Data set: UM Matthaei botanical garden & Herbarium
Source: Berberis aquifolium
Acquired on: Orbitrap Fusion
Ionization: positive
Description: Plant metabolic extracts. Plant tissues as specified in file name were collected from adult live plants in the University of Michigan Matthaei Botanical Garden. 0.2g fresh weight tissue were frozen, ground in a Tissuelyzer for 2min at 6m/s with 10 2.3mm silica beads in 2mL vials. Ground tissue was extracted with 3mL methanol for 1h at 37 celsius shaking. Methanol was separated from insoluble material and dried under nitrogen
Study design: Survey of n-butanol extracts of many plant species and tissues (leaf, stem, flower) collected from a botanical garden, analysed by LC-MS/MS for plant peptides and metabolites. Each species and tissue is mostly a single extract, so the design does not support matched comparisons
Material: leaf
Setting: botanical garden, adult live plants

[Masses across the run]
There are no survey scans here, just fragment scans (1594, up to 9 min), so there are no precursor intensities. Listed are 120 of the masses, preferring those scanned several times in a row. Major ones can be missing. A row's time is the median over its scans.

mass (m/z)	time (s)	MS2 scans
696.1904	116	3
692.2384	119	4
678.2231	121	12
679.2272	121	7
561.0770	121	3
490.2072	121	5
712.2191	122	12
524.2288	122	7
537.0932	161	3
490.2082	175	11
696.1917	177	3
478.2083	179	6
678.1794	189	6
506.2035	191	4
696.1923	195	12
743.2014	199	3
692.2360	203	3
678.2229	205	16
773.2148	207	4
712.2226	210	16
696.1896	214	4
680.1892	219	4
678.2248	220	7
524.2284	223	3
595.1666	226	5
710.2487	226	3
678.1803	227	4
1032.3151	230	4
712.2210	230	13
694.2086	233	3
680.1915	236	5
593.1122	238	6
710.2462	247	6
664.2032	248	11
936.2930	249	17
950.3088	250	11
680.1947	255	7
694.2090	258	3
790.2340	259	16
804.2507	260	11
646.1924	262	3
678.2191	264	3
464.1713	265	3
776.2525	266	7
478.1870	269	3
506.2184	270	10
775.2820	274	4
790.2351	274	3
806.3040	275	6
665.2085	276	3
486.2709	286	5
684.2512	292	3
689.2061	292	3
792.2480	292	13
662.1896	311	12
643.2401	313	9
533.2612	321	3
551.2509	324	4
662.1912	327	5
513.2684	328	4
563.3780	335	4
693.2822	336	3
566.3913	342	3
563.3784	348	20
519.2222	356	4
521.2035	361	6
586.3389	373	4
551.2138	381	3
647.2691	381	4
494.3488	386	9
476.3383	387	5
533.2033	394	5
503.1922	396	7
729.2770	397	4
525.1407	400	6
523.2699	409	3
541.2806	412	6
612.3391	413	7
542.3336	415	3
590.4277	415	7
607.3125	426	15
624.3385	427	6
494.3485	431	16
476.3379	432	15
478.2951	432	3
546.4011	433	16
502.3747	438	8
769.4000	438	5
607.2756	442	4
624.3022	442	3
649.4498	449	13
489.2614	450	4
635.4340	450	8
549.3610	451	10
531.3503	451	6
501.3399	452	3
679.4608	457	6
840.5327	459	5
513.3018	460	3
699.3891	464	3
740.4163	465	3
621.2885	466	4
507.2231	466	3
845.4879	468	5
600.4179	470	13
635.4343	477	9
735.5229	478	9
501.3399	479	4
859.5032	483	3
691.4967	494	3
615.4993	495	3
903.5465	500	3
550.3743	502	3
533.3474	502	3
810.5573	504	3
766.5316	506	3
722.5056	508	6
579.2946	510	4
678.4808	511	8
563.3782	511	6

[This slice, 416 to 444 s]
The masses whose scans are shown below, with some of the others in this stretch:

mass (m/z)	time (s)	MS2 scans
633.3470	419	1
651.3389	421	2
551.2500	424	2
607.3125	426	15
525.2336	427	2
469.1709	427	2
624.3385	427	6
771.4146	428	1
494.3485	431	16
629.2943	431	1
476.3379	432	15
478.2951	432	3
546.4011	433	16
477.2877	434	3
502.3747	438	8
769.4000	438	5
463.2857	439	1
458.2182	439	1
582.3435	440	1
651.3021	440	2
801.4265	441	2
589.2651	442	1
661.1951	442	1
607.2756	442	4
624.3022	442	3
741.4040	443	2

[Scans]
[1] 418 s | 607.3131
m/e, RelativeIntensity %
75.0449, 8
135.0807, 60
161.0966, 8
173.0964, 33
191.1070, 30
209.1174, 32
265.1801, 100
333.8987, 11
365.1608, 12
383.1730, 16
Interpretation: Likely formula C32H46O11 ([M+H]+, ion C32H47O11+).
Peaks:
75.0449 C3H7O2+
135.0807 C9H11O+
161.0966 C11H13O+
173.0964 C12H13O+
191.1070 C12H15O2+
209.1174 C12H17O3+
265.1801 C16H25O3+
365.1608 C19H25O7+

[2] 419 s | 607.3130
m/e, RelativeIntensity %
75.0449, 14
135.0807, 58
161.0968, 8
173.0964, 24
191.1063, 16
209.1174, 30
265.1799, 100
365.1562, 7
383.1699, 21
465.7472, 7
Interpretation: Likely formula C32H46O11 ([M+H]+, ion C32H47O11+).
Peaks:
75.0449 C3H7O2+
135.0807 C9H11O+
161.0968 C11H13O+
173.0964 C12H13O+
191.1063 C12H15O2+
209.1174 C12H17O3+
265.1799 C16H25O3+
383.1699 C19H27O8+

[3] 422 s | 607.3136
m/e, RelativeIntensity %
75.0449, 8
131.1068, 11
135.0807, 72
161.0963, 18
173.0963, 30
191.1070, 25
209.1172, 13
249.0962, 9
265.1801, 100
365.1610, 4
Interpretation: Likely formula C32H46O11 ([M+H]+, ion C32H47O11+).
Peaks:
75.0449 C3H7O2+
131.1068 C7H15O2+
135.0807 C9H11O+
161.0963 C11H13O+
173.0963 C12H13O+
191.1070 C12H15O2+
209.1172 C12H17O3+
249.0962 C10H17O7+
265.1801 C16H25O3+
365.1610 C19H25O7+

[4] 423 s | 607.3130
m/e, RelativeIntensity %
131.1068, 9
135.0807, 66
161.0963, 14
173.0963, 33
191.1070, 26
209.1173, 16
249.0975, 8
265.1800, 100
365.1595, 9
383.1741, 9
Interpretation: Likely formula C32H46O11 ([M+H]+, ion C32H47O11+).
Peaks:
131.1068 C7H15O2+
135.0807 C9H11O+
161.0963 C11H13O+
173.0963 C12H13O+
191.1070 C12H15O2+
209.1173 C12H17O3+
249.0975 C10H17O7+
265.1800 C16H25O3+
365.1595 C19H25O7+

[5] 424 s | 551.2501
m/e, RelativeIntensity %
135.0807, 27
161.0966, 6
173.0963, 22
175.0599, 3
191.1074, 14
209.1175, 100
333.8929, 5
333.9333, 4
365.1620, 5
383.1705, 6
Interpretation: By mass alone: 135.0807 C9H11O+. Tentative formulas, best first: C28H39O11+ 0.46. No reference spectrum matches.

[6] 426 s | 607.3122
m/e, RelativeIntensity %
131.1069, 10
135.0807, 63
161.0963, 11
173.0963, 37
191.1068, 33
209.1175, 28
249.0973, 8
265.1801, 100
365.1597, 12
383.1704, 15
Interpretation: Likely formula C32H46O11 ([M+H]+, ion C32H47O11+).
Peaks:
131.1069 C7H15O2+
135.0807 C9H11O+
161.0963 C11H13O+
173.0963 C12H13O+
191.1068 C12H15O2+
209.1175 C12H17O3+
249.0973 C10H17O7+
265.1801 C16H25O3+
365.1597 C19H25O7+
383.1704 C19H27O8+

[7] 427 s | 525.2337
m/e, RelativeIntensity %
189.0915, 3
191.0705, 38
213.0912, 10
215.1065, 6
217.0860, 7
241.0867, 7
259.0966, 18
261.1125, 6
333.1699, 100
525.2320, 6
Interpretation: Tentative composition C26H37O11+.
Peaks:
191.0705 C11H11O3+
213.0912 C14H13O2+
215.1065 C14H15O2+
217.0860 C13H13O3+
241.0867 C15H13O3+
259.0966 C15H15O4+
261.1125 C15H17O4+
333.1699 C19H25O5+ (C7H12O6 lost)
525.2320 C26H37O11+ (precursor)

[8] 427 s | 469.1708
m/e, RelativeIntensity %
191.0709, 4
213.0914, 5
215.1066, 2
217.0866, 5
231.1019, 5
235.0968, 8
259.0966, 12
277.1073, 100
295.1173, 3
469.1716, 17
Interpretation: Tentative composition C22H29O11+.
Peaks:
191.0709 C11H11O3+
213.0914 C14H13O2+
217.0866 C13H13O3+
231.1019 C14H15O3+
235.0968 C13H15O4+
259.0966 C15H15O4+
277.1073 C15H17O5+ (C7H12O6 lost)
469.1716 C22H29O11+ (precursor)

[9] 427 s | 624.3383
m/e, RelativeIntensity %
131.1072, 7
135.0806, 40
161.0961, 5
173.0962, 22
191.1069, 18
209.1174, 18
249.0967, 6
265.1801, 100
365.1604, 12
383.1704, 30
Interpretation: Comes out with scan 1, and the two masses fit one molecule, C32H46O11, as [M+H]+ there and [M+NH4]+ here. So this ion is probably C32H50NO11+.
Peaks:
131.1072 C7H15O2+
135.0806 C9H11O+
161.0961 C11H13O+
173.0962 C12H13O+
191.1069 C12H15O2+
209.1174 C12H17O3+
249.0967 C10H17O7+
265.1801 C16H25O3+
365.1604 C19H25O7+
383.1704 C19H27O8+

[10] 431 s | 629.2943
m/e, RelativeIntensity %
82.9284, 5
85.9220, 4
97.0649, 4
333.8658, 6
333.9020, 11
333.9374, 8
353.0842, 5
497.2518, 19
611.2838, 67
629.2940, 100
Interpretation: This mass peaks at the same time as that of scan 1, and together they fit one molecule, C32H46O11, as [M+H]+ there and [M+Na]+ here. So this ion is probably C32H46NaO11+.
Peaks:
97.0649 C6H9O+
353.0842 C14H18NaO9+
497.2518 C27H38NaO7+ (C5H8O4 lost)
611.2838 C32H44NaO10+ (H2O lost)
629.2940 C32H46NaO11+ (precursor)

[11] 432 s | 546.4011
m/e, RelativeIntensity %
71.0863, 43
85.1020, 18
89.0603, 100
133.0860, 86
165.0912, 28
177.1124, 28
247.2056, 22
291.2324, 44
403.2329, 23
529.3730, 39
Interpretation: Tentatively CCCCCCCCCc1ccc(OCCOCCOCCOCCOCCOCCOCCO)cc1 (C29H52O8, [M+NH4]+).
Ranked candidates for C29H52O8 [M+NH4]+:
CCCCCCCCCc1ccc(OCCOCCOCCOCCOCCOCCOCCO)cc1 (55%)
CCCCCCC(C)(C)c1ccc(OCCOCCOCCOCCOCCOCCOCCO)cc1 (9%)
CCC(C)CCC(CC)c1ccc(OCCOCCOCCOCCOCCOCCOCCO)cc1 (4%)
not listed (32%)
Peaks:
71.0863 C5H11+
85.1020 C6H13+
165.0912 C10H13O2+
247.2056 C17H27O+
291.2324 C19H31O2+
403.2329 C20H35O8+ (C9H21N lost)
529.3730 C29H53O8+ (NH3 lost)

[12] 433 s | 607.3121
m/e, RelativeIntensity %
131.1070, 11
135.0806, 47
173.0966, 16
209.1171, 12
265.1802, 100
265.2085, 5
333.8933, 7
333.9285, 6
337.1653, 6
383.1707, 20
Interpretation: Likely formula C32H46O11 ([M+H]+, ion C32H47O11+). Likely class: Benzene and substituted derivatives.
Peaks:
131.1070 C7H15O2+
135.0806 C9H11O+
173.0966 C12H13O+
209.1171 C12H17O3+
265.1802 C16H25O3+
337.1653 C18H25O6+
383.1707 C19H27O8+

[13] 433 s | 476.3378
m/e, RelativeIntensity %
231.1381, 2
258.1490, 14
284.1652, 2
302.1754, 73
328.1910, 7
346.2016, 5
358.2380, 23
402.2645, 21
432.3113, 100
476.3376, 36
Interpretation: Formula only (level 4): ion C28H46NO5+; adduct uncertain.
Peaks:
258.1490 C16H20NO2+
302.1754 C18H24NO3+ (C10H22O2 lost)
346.2016 C20H28NO4+ (C8H18O lost)
358.2380 C22H32NO3+ (C6H14O2 lost)
402.2645 C24H36NO4+ (C4H10O lost)
432.3113 C26H42NO4+ (C2H4O lost)
476.3376 C28H46NO5+ (precursor)

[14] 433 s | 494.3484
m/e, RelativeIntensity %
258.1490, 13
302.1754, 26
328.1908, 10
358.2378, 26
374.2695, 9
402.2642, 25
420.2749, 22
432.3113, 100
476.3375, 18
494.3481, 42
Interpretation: Tentative composition C28H48NO6+.
Peaks:
258.1490 C16H20NO2+
374.2695 C23H36NO3+ (C5H12O3 lost)
420.2749 C24H38NO5+ (C4H10O lost)
432.3113 C26H42NO4+ (C2H6O2 lost)
476.3375 C28H46NO5+ (H2O lost)
494.3481 C28H48NO6+ (precursor)

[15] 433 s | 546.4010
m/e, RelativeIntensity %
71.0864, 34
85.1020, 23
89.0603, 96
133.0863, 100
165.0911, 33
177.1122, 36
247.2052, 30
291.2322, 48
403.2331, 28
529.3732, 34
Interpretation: [M+NH4]+ of C29H52O8; a weak lead is CCCCCCCCCc1ccc(OCCOCCOCCOCCOCCOCCOCCO)cc1 or something close to it.
Ranked candidates for C29H52O8 [M+NH4]+:
CCCCCCCCCc1ccc(OCCOCCOCCOCCOCCOCCOCCO)cc1 (22%)
CCCCCCC(C)(C)c1ccc(OCCOCCOCCOCCOCCOCCOCCO)cc1 (18%)
not listed (60%)
Peaks:
71.0864 C5H11+
85.1020 C6H13+
165.0911 C10H13O2+
247.2052 C17H27O+
291.2322 C19H31O2+
403.2331 C20H35O8+ (C9H21N lost)
529.3732 C29H53O8+ (NH3 lost)

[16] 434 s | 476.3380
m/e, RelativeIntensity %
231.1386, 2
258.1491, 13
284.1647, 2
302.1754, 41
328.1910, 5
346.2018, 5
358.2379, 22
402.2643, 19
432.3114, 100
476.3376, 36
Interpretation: Tentative formulas, best first: C28H46NO5+ 0.85. Assuming C28H46NO5+: fragment formulas: 432.3114 C26H42NO4+, 402.2643 C24H36NO4+, 358.2379 C22H32NO3+, 346.2018 C20H28NO4+, 302.1754 C18H24NO3+, 258.1491 C16H20NO2+. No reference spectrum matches.

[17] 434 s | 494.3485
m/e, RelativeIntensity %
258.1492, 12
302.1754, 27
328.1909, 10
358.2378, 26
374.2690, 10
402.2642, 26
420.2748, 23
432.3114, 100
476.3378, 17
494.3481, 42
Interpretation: Tentative composition C28H48NO6+.
Peaks:
258.1492 C16H20NO2+
374.2690 C23H36NO3+ (C5H12O3 lost)
420.2748 C24H38NO5+ (C4H10O lost)
432.3114 C26H42NO4+ (C2H6O2 lost)
476.3378 C28H46NO5+ (H2O lost)
494.3481 C28H48NO6+ (precursor)

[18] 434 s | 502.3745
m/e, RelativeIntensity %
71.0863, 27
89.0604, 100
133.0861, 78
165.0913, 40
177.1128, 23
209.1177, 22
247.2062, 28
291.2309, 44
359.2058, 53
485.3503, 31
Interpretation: Likely formula C27H48O7 ([M+NH4]+, ion C27H52NO7+).
Ranked candidates for C27H48O7 [M+NH4]+:
CCCCCCC(C)(C)c1ccc(OCCOCCOCCOCCOCCOCCO)cc1 (21%)
CCCCCCCCCc1ccc(OCCOCCOCCOCCOCCOCCO)cc1 (14%)
not listed (65%)
Peaks:
71.0863 C5H11+
165.0913 C10H13O2+
209.1177 C12H17O3+
247.2062 C17H27O+
359.2058 C18H31O7+ (C9H21N lost)
485.3503 C27H49O7+ (NH3 lost)

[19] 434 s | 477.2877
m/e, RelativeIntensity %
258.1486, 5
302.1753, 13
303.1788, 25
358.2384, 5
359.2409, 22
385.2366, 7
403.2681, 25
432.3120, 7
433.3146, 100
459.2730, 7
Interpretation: Tentative composition C27H41O7+. This scan alone may not settle the call.

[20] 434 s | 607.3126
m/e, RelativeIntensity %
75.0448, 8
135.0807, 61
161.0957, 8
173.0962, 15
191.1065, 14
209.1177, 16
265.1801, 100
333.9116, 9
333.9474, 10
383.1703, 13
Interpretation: Likely formula C32H46O11 ([M+H]+, ion C32H47O11+).
Peaks:
75.0448 C3H7O2+
135.0807 C9H11O+
161.0957 C11H13O+
173.0962 C12H13O+
191.1065 C12H15O2+
209.1177 C12H17O3+
265.1801 C16H25O3+
383.1703 C19H27O8+

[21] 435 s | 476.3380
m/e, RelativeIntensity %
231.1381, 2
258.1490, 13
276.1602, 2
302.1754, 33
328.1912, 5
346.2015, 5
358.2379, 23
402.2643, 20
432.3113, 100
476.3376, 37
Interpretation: Tentative formulas, best first: C28H46NO5+ 0.89. Assuming C28H46NO5+: peaks explained: 432.3113 C26H42NO4+, 402.2643 C24H36NO4+, 358.2379 C22H32NO3+, 346.2015 C20H28NO4+, 302.1754 C18H24NO3+, 258.1490 C16H20NO2+. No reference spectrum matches.

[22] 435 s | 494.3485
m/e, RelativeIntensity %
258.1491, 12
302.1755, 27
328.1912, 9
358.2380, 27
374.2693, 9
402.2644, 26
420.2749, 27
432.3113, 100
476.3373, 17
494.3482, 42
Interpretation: Tentative composition C28H48NO6+.
Peaks:
258.1491 C16H20NO2+
374.2693 C23H36NO3+ (C5H12O3 lost)
420.2749 C24H38NO5+ (C4H10O lost)
432.3113 C26H42NO4+ (C2H6O2 lost)
476.3373 C28H46NO5+ (H2O lost)
494.3482 C28H48NO6+ (precursor)

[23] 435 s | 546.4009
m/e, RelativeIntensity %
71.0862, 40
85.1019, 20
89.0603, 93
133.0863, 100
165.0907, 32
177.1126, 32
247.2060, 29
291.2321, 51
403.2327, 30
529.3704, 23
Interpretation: [M+NH4]+ of C29H52O8; a weak lead is CCCCCCCCCc1ccc(OCCOCCOCCOCCOCCOCCOCCO)cc1 or something close to it. Likely class: Benzene and substituted derivatives.
Ranked candidates for C29H52O8 [M+NH4]+:
CCCCCCCCCc1ccc(OCCOCCOCCOCCOCCOCCOCCO)cc1 (22%)
CCCCCCC(C)(C)c1ccc(OCCOCCOCCOCCOCCOCCOCCO)cc1 (18%)
not listed (60%)
Peaks:
71.0862 C5H11+
85.1019 C6H13+
165.0907 C10H13O2+
247.2060 C17H27O+
291.2321 C19H31O2+
403.2327 C20H35O8+ (C9H21N lost)

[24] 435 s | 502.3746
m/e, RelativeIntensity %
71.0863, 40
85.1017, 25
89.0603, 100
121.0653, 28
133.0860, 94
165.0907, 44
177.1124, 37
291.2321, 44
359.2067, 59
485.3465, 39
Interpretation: Likely formula C27H48O7 ([M+NH4]+, ion C27H52NO7+). Likely class: Benzene and substituted derivatives.
Ranked candidates for C27H48O7 [M+NH4]+:
CCCCCCC(C)(C)c1ccc(OCCOCCOCCOCCOCCOCCO)cc1 (21%)
CCCCCCCCCc1ccc(OCCOCCOCCOCCOCCOCCO)cc1 (14%)
not listed (65%)
Peaks:
71.0863 C5H11+
85.1017 C6H13+
121.0653 C8H9O+
165.0907 C10H13O2+
359.2067 C18H31O7+ (C9H21N lost)
485.3465 C27H49O7+ (NH3 lost)

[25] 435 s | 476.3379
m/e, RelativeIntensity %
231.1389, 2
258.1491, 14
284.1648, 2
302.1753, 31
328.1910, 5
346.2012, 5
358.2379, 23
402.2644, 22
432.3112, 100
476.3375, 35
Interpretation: Tentative formulas, best first: C28H46NO5+ 0.86. Assuming C28H46NO5+: fragments: 432.3112 C26H42NO4+, 402.2644 C24H36NO4+, 358.2379 C22H32NO3+, 346.2012 C20H28NO4+, 302.1753 C18H24NO3+, 258.1491 C16H20NO2+. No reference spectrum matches.

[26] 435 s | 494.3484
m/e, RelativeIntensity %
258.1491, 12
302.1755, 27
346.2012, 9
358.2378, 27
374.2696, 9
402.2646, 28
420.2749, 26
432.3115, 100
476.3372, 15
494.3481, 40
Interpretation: Tentative composition C28H48NO6+.
Peaks:
258.1491 C16H20NO2+
374.2696 C23H36NO3+ (C5H12O3 lost)
420.2749 C24H38NO5+ (C4H10O lost)
432.3115 C26H42NO4+ (C2H6O2 lost)
476.3372 C28H46NO5+ (H2O lost)
494.3481 C28H48NO6+ (precursor)

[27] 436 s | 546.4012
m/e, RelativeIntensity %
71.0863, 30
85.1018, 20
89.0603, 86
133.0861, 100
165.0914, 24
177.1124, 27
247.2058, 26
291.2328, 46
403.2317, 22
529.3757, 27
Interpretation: [M+NH4]+ of C29H52O8; a weak lead is CCCCCCCCCc1ccc(OCCOCCOCCOCCOCCOCCOCCO)cc1 or something close to it.
Ranked candidates for C29H52O8 [M+NH4]+:
CCCCCCCCCc1ccc(OCCOCCOCCOCCOCCOCCOCCO)cc1 (22%)
CCCCCCC(C)(C)c1ccc(OCCOCCOCCOCCOCCOCCOCCO)cc1 (18%)
not listed (60%)
Peaks:
71.0863 C5H11+
85.1018 C6H13+
165.0914 C10H13O2+
247.2058 C17H27O+
291.2328 C19H31O2+
403.2317 C20H35O8+ (C9H21N lost)
529.3757 C29H53O8+ (NH3 lost)

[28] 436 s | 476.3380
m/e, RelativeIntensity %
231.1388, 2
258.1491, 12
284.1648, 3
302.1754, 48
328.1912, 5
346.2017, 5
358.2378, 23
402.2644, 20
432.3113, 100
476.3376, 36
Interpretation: Tentative formulas, best first: C28H46NO5+ 0.88. Assuming C28H46NO5+: assigned product ions: 432.3113 C26H42NO4+, 402.2644 C24H36NO4+, 358.2378 C22H32NO3+, 346.2017 C20H28NO4+, 302.1754 C18H24NO3+, 258.1491 C16H20NO2+. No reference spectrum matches.

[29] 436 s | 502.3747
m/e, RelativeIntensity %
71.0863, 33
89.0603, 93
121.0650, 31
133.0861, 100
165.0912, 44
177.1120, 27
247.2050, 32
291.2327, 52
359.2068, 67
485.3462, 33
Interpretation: Likely formula C27H48O7 ([M+NH4]+, ion C27H52NO7+).
Ranked candidates for C27H48O7 [M+NH4]+:
CCCCCCC(C)(C)c1ccc(OCCOCCOCCOCCOCCOCCO)cc1 (21%)
CCCCCCCCCc1ccc(OCCOCCOCCOCCOCCOCCO)cc1 (14%)
not listed (65%)
Peaks:
71.0863 C5H11+
121.0650 C8H9O+
165.0912 C10H13O2+
247.2050 C17H27O+
359.2068 C18H31O7+ (C9H21N lost)
485.3462 C27H49O7+ (NH3 lost)

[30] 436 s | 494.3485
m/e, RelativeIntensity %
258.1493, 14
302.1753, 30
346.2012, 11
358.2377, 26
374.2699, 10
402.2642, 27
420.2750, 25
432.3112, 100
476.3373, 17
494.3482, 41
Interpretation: Tentative composition C28H48NO6+.
Peaks:
258.1493 C16H20NO2+
374.2699 C23H36NO3+ (C5H12O3 lost)
420.2750 C24H38NO5+ (C4H10O lost)
432.3112 C26H42NO4+ (C2H6O2 lost)
476.3373 C28H46NO5+ (H2O lost)
494.3482 C28H48NO6+ (precursor)

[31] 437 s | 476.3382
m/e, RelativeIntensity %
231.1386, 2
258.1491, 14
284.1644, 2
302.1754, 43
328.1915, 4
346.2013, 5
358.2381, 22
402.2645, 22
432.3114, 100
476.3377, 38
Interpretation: Tentative formulas, best first: C28H46NO5+ 0.76. Assuming C28H46NO5+: fragments: 432.3114 C26H42NO4+, 402.2645 C24H36NO4+, 358.2381 C22H32NO3+, 346.2013 C20H28NO4+, 302.1754 C18H24NO3+, 258.1491 C16H20NO2+. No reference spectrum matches.

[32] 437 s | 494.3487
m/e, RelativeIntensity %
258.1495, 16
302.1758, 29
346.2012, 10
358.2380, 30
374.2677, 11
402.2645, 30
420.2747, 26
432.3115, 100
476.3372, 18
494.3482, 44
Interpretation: Tentative composition C28H48NO6+.
Peaks:
258.1495 C16H20NO2+
420.2747 C24H38NO5+ (C4H10O lost)
432.3115 C26H42NO4+ (C2H6O2 lost)
476.3372 C28H46NO5+ (H2O lost)
494.3482 C28H48NO6+ (precursor)

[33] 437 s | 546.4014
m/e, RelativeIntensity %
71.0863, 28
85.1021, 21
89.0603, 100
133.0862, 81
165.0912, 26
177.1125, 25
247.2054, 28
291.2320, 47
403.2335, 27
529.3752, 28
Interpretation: [M+NH4]+ of C29H52O8; a weak lead is CCCCCCCCCc1ccc(OCCOCCOCCOCCOCCOCCOCCO)cc1 or something close to it.
Ranked candidates for C29H52O8 [M+NH4]+:
CCCCCCCCCc1ccc(OCCOCCOCCOCCOCCOCCOCCO)cc1 (22%)
CCCCCCC(C)(C)c1ccc(OCCOCCOCCOCCOCCOCCOCCO)cc1 (18%)
not listed (60%)
Peaks:
71.0863 C5H11+
85.1021 C6H13+
165.0912 C10H13O2+
247.2054 C17H27O+
291.2320 C19H31O2+
403.2335 C20H35O8+ (C9H21N lost)
529.3752 C29H53O8+ (NH3 lost)

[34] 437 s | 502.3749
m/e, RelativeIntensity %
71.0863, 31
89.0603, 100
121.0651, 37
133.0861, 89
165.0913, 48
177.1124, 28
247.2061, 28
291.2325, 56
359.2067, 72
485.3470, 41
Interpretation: Likely formula C27H48O7 ([M+NH4]+, ion C27H52NO7+).
Ranked candidates for C27H48O7 [M+NH4]+:
CCCCCCC(C)(C)c1ccc(OCCOCCOCCOCCOCCOCCO)cc1 (21%)
CCCCCCCCCc1ccc(OCCOCCOCCOCCOCCOCCO)cc1 (14%)
not listed (65%)
Peaks:
71.0863 C5H11+
121.0651 C8H9O+
165.0913 C10H13O2+
247.2061 C17H27O+
359.2067 C18H31O7+ (C9H21N lost)
485.3470 C27H49O7+ (NH3 lost)

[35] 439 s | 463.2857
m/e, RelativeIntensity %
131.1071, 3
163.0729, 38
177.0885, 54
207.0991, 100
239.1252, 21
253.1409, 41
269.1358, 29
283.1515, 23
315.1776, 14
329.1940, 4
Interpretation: Tentative composition C19H39N6O7+.
Peaks:
163.0729 C6H7N6+
177.0885 C7H9N6+
207.0991 C8H11N6O+
269.1358 C9H21N2O7+ (C10H18N4 lost)
283.1515 C10H23N2O7+ (C9H16N4 lost)
315.1776 C12H23N6O4+ (C7H16O3 lost)

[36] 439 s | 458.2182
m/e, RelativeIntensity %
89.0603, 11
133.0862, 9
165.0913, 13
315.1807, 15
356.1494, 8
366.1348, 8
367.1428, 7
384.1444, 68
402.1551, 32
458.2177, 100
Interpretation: Tentative composition C25H32NO7+.
Peaks:
165.0913 C10H13O2+
315.1807 C16H27O6+ (C9H5NO lost)
356.1494 C20H22NO5+ (C5H10O2 lost)
367.1428 C21H21NO5+•
384.1444 C21H22NO6+ (C4H10O lost)
402.1551 C21H24NO7+ (C4H8 lost)
458.2177 C25H32NO7+ (precursor)

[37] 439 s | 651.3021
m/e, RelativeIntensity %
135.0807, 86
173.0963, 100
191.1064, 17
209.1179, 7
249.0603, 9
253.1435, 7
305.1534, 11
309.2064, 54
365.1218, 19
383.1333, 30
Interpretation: Tentative composition C33H47O13+. This ion alone may not settle the call.
Peaks:
135.0807 C9H11O+
173.0963 C12H13O+
191.1064 C12H15O2+
209.1179 C12H17O3+
249.0603 C9H13O8+
253.1435 C14H21O4+
305.1534 C21H21O2+
309.2064 C18H29O4+
365.1218 C18H21O8+
383.1333 C18H23O9+

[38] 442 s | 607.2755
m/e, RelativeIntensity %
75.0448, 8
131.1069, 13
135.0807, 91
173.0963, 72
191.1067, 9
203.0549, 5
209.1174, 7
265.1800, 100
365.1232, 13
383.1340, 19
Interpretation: Likely formula C31H42O12 ([M+H]+, ion C31H43O12+).
Peaks:
75.0448 C3H7O2+
131.1069 C7H15O2+
135.0807 C9H11O+
173.0963 C12H13O+
191.1067 C12H15O2+
203.0549 C8H11O6+
209.1174 C12H17O3+
265.1800 C16H25O3+
365.1232 C18H21O8+
383.1340 C18H23O9+

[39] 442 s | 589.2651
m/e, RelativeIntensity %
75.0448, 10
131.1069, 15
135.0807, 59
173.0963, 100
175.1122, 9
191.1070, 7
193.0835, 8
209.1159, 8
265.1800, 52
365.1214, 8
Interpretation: Appears at about the same time as scan 38, and the two masses fit one molecule, C31H42O12, as [M+H]+ there and [M+H-H2O]+ here. The ion is then C31H41O11+.
Peaks:
75.0448 C3H7O2+
131.1069 C7H15O2+
135.0807 C9H11O+
173.0963 C12H13O+
175.1122 C12H15O+
191.1070 C12H15O2+
265.1800 C16H25O3+

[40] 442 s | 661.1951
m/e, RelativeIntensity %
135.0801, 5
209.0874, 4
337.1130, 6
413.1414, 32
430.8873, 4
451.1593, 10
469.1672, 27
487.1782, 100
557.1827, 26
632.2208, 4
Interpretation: Tentative formulas, best first: C26H38NaO18+ 0.49. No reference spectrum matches.

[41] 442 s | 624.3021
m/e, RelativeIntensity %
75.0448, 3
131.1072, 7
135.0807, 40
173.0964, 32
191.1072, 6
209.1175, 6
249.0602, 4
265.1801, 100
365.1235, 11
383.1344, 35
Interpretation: Appears at about the same time as scan 38, and the two masses fit one molecule, C31H42O12, as [M+H]+ there and [M+NH4]+ here. That would make the ion C31H46NO12+.
Peaks:
131.1072 C7H15O2+
135.0807 C9H11O+
173.0964 C12H13O+
191.1072 C12H15O2+
209.1175 C12H17O3+
249.0602 C9H13O8+
265.1801 C16H25O3+
365.1235 C18H21O8+
383.1344 C18H23O9+

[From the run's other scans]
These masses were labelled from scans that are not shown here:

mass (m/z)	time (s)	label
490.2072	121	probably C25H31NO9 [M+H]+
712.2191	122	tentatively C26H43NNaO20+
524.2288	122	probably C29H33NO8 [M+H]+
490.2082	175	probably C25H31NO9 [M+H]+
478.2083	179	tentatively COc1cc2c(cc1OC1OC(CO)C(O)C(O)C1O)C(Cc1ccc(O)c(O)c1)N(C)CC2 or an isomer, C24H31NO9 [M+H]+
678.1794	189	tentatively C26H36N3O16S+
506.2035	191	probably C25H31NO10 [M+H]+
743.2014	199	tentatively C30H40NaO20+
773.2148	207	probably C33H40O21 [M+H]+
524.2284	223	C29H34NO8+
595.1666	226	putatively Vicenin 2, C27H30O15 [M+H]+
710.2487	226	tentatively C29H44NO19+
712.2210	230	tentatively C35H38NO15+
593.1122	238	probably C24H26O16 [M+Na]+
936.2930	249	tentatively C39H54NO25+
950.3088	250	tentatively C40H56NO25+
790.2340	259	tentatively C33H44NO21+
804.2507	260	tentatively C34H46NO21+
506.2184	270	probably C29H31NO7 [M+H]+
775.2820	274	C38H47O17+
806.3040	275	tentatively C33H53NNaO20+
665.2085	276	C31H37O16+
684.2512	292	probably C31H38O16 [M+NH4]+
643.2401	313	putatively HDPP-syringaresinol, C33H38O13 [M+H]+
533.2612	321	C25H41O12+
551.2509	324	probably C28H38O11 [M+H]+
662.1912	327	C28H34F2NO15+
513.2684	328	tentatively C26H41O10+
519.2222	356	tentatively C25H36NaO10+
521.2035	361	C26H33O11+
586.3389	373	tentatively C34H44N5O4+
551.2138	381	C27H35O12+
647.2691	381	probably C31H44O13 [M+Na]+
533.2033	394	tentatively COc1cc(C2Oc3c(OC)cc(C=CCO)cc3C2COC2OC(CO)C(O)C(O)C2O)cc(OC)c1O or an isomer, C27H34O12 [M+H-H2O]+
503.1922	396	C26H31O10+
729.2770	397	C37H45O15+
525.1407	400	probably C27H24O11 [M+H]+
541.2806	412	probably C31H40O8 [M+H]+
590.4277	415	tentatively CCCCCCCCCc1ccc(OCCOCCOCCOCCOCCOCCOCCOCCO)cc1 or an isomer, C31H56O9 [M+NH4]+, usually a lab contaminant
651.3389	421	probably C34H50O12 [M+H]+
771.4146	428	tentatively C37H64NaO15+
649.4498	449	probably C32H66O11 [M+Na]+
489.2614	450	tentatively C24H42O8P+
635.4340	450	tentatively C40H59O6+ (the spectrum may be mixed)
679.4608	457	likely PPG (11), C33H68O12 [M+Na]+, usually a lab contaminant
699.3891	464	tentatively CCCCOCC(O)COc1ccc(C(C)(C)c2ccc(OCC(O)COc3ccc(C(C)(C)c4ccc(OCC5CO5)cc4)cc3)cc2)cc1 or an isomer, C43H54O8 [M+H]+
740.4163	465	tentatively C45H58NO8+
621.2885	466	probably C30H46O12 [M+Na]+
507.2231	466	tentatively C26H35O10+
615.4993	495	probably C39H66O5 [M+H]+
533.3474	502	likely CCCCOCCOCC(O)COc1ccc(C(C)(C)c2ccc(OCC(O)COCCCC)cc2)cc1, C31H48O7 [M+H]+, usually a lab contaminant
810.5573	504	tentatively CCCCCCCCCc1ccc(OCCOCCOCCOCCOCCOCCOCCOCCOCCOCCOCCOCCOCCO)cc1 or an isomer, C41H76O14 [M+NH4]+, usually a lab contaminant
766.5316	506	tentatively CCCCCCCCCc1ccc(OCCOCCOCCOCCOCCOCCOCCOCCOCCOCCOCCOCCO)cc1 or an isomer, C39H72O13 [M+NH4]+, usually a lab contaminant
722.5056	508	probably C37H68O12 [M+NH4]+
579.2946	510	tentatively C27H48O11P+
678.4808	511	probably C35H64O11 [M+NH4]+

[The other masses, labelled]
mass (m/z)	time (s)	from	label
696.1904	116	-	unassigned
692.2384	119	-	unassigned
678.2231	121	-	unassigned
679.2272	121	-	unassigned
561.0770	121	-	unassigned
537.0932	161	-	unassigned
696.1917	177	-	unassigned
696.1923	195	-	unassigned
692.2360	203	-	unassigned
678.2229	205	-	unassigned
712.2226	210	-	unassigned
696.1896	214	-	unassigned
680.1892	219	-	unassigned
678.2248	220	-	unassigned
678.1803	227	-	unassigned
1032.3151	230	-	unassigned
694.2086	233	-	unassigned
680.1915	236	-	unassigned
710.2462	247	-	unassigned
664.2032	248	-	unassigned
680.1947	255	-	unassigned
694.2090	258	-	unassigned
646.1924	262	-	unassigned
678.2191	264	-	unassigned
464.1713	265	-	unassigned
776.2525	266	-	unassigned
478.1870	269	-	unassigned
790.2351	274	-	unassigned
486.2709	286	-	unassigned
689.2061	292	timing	probably [M+Na]+ of the molecule that gives 684.2512 (C31H38O16)
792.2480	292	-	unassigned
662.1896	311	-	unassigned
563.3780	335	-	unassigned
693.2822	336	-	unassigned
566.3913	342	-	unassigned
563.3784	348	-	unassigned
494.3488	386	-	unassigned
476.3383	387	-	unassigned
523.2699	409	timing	probably [M+H-H2O]+ of the molecule that gives 541.2806 (C31H40O8)
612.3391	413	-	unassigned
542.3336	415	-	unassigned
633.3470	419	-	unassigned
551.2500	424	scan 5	unassigned
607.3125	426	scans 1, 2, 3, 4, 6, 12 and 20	probably C32H46O11 [M+H]+
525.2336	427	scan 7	tentatively C26H37O11+
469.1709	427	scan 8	tentatively C22H29O11+
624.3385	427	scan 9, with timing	probably [M+NH4]+ of the molecule that gives 607.3125 (C32H46O11)
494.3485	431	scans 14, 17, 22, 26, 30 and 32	tentatively C28H48NO6+
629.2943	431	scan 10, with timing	probably [M+Na]+ of the molecule that gives 607.3125 (C32H46O11)
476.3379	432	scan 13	C28H46NO5+
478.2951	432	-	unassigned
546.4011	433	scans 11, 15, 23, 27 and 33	tentatively CCCCCCCCCc1ccc(OCCOCCOCCOCCOCCOCCOCCO)cc1, C29H52O8 [M+NH4]+, usually a lab contaminant
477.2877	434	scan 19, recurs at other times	tentatively C27H41O7+ (perhaps background, or a peak's tail)
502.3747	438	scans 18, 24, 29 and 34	probably C27H48O7 [M+NH4]+
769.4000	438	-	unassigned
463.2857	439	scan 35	tentatively C19H39N6O7+
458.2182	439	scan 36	tentatively C25H32NO7+
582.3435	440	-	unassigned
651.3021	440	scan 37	tentatively C33H47O13+
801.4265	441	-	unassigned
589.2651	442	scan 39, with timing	probably [M+H-H2O]+ of the molecule that gives 607.2756 (C31H42O12)
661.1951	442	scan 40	unassigned
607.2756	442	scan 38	probably C31H42O12 [M+H]+
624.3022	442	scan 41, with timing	probably [M+NH4]+ of the molecule that gives 607.2756 (C31H42O12)
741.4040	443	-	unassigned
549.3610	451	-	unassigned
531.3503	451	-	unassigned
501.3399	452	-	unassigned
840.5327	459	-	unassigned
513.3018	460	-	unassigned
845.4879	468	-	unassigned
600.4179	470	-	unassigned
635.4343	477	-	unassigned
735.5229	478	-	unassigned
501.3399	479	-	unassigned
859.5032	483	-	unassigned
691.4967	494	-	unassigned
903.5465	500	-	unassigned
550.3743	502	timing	probably [M+NH4]+ of the molecule that gives 533.3474 (C31H48O7), usually a lab contaminant
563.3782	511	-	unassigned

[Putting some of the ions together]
- At 292 s, 2 masses probably come from one molecule, C31H38O16: 684.2512 [M+NH4]+ and 689.2061 [M+Na]+.
- At 412 s, 2 masses probably come from one molecule, C31H40O8: 541.2806 [M+H]+ and 523.2699 [M+H-H2O]+.
- At 426 s, 3 masses probably come from one molecule, C32H46O11: 607.3125 [M+H]+, 629.2943 [M+Na]+ and 624.3385 [M+NH4]+.
- At 442 s, 3 masses probably come from one molecule, C31H42O12: 607.2756 [M+H]+, 624.3022 [M+NH4]+ and 589.2651 [M+H-H2O]+.
- At 502 s, 2 masses probably come from one molecule, likely CCCCOCCOCC(O)COc1ccc(C(C)(C)c2ccc(OCC(O)COCCCC)cc2)cc1 (C31H48O7), usually a lab contaminant: 533.3474 [M+H]+ and 550.3743 [M+NH4]+.